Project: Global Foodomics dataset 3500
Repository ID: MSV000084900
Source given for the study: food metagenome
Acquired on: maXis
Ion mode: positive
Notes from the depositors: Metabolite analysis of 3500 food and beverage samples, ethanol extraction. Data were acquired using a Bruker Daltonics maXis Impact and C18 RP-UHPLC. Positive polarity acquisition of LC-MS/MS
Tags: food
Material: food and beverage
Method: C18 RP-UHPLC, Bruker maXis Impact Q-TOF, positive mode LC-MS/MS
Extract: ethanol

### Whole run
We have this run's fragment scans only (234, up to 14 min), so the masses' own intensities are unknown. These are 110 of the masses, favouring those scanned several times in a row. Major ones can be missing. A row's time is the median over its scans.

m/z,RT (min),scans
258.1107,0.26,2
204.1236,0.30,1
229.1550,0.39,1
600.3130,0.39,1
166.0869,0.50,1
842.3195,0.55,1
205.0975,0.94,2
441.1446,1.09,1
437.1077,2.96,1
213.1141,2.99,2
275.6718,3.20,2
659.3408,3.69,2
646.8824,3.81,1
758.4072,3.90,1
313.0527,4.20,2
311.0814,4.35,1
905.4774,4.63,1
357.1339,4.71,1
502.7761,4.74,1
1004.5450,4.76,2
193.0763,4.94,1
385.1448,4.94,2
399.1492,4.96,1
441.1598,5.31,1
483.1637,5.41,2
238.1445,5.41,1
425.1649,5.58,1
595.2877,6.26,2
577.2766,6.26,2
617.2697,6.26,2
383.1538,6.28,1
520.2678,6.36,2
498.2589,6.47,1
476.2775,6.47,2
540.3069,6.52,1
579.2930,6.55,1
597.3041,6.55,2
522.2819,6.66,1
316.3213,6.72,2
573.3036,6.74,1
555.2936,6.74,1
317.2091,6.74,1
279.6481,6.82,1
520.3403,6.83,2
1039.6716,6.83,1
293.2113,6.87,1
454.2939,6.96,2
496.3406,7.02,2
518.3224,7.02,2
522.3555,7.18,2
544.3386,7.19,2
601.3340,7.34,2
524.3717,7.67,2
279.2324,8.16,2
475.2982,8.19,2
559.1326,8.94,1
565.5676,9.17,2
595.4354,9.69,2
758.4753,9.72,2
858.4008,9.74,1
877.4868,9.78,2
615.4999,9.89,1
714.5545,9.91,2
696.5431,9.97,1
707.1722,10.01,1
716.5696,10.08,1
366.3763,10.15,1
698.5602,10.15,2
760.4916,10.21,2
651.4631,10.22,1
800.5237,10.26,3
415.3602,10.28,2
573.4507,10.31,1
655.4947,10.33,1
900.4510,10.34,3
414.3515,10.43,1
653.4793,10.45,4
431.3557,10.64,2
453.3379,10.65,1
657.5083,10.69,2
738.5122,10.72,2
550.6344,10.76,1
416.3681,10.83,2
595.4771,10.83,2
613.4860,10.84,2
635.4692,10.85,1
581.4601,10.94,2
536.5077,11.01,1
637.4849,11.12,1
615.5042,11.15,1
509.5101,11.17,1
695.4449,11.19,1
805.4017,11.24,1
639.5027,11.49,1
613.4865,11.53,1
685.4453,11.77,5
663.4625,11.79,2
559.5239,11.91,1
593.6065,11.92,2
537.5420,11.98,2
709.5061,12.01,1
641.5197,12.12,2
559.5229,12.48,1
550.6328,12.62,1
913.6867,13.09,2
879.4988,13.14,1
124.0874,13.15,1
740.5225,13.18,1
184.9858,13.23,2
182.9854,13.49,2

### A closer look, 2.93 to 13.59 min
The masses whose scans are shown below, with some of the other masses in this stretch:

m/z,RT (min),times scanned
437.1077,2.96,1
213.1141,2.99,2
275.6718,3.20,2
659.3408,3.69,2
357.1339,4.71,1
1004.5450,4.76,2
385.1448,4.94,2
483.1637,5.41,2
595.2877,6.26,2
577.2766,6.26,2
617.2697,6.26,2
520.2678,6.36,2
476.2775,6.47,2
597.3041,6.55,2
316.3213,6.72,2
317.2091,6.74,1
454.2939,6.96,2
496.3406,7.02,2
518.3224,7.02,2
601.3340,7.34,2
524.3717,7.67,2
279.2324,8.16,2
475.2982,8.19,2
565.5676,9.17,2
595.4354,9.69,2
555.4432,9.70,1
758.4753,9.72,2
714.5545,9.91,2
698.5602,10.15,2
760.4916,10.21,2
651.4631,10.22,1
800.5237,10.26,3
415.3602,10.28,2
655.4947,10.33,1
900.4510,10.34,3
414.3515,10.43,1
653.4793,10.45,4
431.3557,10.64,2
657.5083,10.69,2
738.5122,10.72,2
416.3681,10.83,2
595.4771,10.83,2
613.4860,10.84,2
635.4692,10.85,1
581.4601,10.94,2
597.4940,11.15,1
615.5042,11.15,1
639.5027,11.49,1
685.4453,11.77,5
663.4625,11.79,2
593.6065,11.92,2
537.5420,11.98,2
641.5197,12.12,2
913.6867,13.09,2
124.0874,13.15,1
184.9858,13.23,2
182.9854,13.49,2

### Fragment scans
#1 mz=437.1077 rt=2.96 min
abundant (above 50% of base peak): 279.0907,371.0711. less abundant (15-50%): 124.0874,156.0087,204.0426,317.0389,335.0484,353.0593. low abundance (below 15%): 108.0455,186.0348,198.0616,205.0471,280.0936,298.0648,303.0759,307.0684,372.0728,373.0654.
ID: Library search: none. No formula scored well. Fragments with one fitting formula: 124.0874 C6H10N3+, 108.0455 C6H6NO+.

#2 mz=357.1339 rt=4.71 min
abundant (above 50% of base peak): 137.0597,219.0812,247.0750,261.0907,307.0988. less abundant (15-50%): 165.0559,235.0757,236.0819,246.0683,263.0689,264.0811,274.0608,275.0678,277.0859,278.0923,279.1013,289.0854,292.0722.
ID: Ion formula C20H21O6+; adduct and structure open. A better scan would help confirm this.

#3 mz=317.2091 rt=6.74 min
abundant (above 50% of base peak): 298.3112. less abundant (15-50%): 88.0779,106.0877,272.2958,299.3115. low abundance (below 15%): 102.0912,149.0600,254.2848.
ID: Ion formula C18H30NaO3+; adduct and structure open. Another ion of the same compound would help confirm this.

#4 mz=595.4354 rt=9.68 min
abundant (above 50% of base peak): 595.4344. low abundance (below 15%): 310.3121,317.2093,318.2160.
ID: Best ion formula, uncertain: C36H60NaO5+. Estimated probability 0.78.
Assigned peaks:
595.4344: C36H60NaO5+ (precursor)
317.2093: C18H30NaO3+

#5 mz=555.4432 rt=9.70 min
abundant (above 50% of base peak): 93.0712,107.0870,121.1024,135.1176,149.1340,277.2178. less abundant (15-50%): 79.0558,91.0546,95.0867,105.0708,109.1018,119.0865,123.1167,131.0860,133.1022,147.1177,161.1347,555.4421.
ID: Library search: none. No formula scored well. Fragments with one fitting formula: 149.1340 C11H17+, 147.1177 C11H15+, 135.1176 C10H15+, 133.1022 C10H13+, 131.0860 C10H11+, 121.1024 C9H13+, 119.0865 C9H11+, 109.1018 C8H13+, 105.0708 C8H9+, 95.0867 C7H11+, 91.0546 C7H7+. Possible markers: 91.0546 (benzyl or tropylium).

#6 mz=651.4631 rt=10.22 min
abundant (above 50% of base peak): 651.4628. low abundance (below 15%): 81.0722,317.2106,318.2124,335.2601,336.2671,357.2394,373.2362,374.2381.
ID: C39H64NaO6+; most likely C39H64O6 as [M+Na]+. No structure assigned. Estimated probability 0.75.
Assigned peaks:
651.4628: C39H64NaO6+ (precursor)
373.2362: C21H34NaO4+
335.2601: C21H35O3+
317.2106: C18H30NaO3+

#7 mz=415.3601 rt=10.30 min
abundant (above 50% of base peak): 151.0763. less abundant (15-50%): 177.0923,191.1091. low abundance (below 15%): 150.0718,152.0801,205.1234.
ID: Best ion formula, uncertain: C28H47O2+. Estimated probability 0.87. Class: Prenol lipids.
Candidates for C28H46O2 [M+H]+, with the chance of each:
0.28 CC(C)=CCCC(C)CCCC(C)CCCC1(C)CCc2cc(O)c(C)c(C)c2O1
0.13 CC(C)=CCCC(C)CCCC(C)CCCC1(C)CCc2c(C)c(O)cc(C)c2O1
0.59 not listed
Assigned peaks:
205.1234: C13H17O2+
177.0923: C11H13O2+
151.0763: C9H11O2+

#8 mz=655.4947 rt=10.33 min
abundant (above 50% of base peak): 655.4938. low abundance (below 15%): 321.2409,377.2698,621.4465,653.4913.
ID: Best ion formula, uncertain: C39H68NaO6+. A better scan would help confirm this. Estimated probability 0.64.
Assigned peaks:
321.2409: C18H34NaO3+

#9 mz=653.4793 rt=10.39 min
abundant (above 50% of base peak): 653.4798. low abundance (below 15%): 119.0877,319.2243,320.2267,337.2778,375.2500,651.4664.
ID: Best ion formula, uncertain: C39H66NaO6+. Another ion of the same compound would help confirm this.

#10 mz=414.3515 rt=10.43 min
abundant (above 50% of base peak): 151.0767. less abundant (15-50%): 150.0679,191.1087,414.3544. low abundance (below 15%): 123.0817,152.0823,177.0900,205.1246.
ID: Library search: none. No formula scored well. Fragments with one fitting formula: 151.0767 C9H11O2+, 123.0817 C8H11O+.

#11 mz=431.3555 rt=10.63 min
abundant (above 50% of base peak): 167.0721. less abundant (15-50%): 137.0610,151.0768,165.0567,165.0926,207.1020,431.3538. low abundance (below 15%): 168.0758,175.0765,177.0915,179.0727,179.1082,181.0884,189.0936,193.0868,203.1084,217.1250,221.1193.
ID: C28H47O3+; most likely C28H46O3 as [M+H]+. No structure assigned. Estimated probability 0.72.
Candidates for C28H46O3 [M+H]+, with the chance of each:
0.11 CC1=C(C)C2=C(CCC(C)(CCCC(C)CCCC(C)CCCC(C)C)O2)C(=O)C1=O
0.06 CC(=CCC1=C(O)C(C)=C(C)C(=O)C1=O)CCCC(C)CCCC(C)CCCC(C)C
0.05 Cc1c(O)cc2c(c1C)OC(C)(CCCC(C)CCCC(C)CCCC(C)C)CC2=O
0.03 Cc1c(O)cc2c(c1C=O)OC(C)(CCCC(C)CCCC(C)CCCC(C)C)CC2
0.75 not listed
Assigned peaks:
431.3538: C28H47O3+ (precursor)
221.1193: C13H17O3+
207.1020: C12H15O3+
203.1084: C13H15O2+
193.0868: C11H13O3+
179.1082: C11H15O2+
177.0915: C11H13O2+
175.0765: C11H11O2+
167.0721: C9H11O3+
165.0926: C10H13O2+
151.0768: C9H11O2+
137.0610: C8H9O2+

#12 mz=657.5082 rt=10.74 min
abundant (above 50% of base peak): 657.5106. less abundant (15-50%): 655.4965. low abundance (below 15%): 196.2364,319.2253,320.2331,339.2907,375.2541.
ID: Ion formula C39H70NaO6+; adduct and structure open.

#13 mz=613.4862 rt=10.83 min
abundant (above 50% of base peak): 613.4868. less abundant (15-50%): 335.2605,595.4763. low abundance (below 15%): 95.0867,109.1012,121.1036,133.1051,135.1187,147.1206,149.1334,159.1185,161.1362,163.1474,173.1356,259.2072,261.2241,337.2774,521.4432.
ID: C39H65O5+; most likely C39H64O5 as [M+H]+. No structure assigned.

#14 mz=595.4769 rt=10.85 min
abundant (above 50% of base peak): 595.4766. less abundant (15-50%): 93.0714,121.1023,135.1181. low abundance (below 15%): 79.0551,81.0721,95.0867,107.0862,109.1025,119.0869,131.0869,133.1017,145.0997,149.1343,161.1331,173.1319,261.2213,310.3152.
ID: Appears at about the same time as scan 13, and together they fit one molecule, C39H64O5, as [M+H]+ there and [M+H-H2O]+ here. Going by this scan only: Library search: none. No formula scored well. Fragments with one fitting formula: 161.1331 C12H17+, 135.1181 C10H15+, 133.1017 C10H13+, 131.0869 C10H11+, 121.1023 C9H13+, 119.0869 C9H11+, 109.1025 C8H13+, 107.0862 C8H11+, 95.0867 C7H11+, 79.0551 C6H7+.

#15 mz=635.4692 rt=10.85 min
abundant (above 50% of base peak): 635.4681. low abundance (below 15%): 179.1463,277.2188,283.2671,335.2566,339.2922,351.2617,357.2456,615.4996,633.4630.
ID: Comes out with scan 13, and the two masses fit one molecule, C39H64O5, as [M+H]+ there and [M+Na]+ here. So this ion is probably C39H64NaO5+.
Assigned peaks:
357.2456: C23H33O3+
339.2922: C21H39O3+
335.2566: C19H36NaO3+
277.2188: C18H29O2+

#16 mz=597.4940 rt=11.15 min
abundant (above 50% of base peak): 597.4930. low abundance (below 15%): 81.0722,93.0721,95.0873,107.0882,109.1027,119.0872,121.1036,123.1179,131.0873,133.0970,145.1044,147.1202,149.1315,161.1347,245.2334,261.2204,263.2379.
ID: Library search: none. No formula scored well. Fragments with one fitting formula: 123.1179 C9H15+.

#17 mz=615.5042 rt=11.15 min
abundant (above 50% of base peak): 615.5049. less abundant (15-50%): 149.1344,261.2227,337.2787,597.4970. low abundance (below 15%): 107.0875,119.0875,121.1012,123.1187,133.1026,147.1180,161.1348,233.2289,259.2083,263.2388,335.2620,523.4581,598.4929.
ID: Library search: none. No formula scored well. Neutral losses: H2O to 597.4970. Fragments with one fitting formula: 147.1180 C11H15+, 133.1026 C10H13+, 121.1012 C9H13+.

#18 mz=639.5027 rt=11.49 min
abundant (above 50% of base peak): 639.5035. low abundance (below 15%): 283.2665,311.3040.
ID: Best ion formula, uncertain: C41H67O5+. A better scan would help confirm this.

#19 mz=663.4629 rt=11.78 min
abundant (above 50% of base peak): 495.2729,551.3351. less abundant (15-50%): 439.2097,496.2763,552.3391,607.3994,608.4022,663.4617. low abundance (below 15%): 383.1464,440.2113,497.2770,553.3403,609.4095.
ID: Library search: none. Candidate ion formulas, none certain: C35H68O9P+ 0.18.

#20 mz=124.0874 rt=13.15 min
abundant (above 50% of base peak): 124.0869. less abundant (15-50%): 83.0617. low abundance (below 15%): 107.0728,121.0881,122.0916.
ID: Ion formula C6H10N3+; adduct and structure open. A better scan would help confirm this.

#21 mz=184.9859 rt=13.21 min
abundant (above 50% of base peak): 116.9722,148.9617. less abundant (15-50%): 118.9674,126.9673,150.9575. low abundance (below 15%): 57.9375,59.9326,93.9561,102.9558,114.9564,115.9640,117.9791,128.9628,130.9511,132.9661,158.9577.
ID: Reads as inorganic or metal-containing ion. Estimated probability 0.80.

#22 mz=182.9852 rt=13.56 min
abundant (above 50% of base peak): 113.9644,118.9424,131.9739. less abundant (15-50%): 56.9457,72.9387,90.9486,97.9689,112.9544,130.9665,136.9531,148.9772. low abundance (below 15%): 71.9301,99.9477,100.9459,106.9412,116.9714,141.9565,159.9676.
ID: Reads as inorganic or metal-containing ion. Estimated probability 0.80.

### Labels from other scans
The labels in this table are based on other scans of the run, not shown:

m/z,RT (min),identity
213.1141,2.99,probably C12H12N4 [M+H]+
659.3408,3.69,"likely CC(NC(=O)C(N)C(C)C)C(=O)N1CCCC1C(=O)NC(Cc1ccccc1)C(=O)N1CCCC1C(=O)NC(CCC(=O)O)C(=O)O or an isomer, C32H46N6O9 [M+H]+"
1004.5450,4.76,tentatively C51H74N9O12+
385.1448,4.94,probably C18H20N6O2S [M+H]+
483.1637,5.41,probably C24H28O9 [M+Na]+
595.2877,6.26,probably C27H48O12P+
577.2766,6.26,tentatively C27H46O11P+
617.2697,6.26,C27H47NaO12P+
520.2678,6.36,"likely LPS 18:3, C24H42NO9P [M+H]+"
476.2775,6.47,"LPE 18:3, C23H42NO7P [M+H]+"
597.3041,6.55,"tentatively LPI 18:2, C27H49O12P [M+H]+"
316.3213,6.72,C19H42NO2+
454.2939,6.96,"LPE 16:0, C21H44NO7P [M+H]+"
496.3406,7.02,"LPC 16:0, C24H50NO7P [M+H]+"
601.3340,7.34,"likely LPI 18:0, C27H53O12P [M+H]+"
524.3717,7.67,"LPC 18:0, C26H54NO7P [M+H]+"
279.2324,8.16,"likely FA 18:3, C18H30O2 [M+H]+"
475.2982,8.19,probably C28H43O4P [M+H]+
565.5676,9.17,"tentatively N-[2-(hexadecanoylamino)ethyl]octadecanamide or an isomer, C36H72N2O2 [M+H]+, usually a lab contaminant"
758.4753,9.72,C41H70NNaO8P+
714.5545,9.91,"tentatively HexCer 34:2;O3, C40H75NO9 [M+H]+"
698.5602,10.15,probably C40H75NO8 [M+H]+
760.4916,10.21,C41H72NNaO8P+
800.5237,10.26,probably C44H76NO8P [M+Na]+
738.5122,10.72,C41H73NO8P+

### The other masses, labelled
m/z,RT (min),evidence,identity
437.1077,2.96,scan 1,unassigned
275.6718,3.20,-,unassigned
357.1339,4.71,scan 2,probably C20H21O6+
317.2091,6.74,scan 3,probably C18H30NaO3+
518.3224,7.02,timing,probably [M+Na]+ of the molecule that gives 496.3406 (LPC 16:0)
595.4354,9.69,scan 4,tentatively C36H60NaO5+
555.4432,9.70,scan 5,unassigned
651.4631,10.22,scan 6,probably C39H64O6 [M+Na]+
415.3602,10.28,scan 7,tentatively C28H47O2+
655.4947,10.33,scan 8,tentatively C39H68NaO6+
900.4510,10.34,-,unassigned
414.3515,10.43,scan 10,unassigned
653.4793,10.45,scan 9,tentatively C39H66NaO6+
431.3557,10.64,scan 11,probably C28H46O3 [M+H]+
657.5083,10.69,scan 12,probably C39H70NaO6+
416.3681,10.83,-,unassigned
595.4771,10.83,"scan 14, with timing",probably [M+H-H2O]+ of the molecule that gives 613.4860 (C39H64O5)
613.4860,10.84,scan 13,probably C39H64O5 [M+H]+
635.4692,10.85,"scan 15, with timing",probably [M+Na]+ of the molecule that gives 613.4860 (C39H64O5)
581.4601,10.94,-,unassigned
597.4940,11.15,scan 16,unassigned
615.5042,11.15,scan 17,unassigned
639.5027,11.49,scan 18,tentatively C41H67O5+
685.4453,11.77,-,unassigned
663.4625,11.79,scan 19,unassigned
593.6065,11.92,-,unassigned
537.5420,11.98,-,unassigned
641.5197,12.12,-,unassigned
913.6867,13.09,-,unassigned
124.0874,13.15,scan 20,probably C6H10N3+
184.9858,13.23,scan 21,probably an inorganic or metal-containing ion
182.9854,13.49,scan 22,probably an inorganic or metal-containing ion

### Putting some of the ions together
- At 7.02 min, 2 masses probably come from one molecule, LPC 16:0 (C24H50NO7P): 496.3406 [M+H]+ and 518.3224 [M+Na]+.
- At 10.84 min, 3 masses probably come from one molecule, C39H64O5: 613.4860 [M+H]+, 635.4692 [M+Na]+ and 595.4771 [M+H-H2O]+.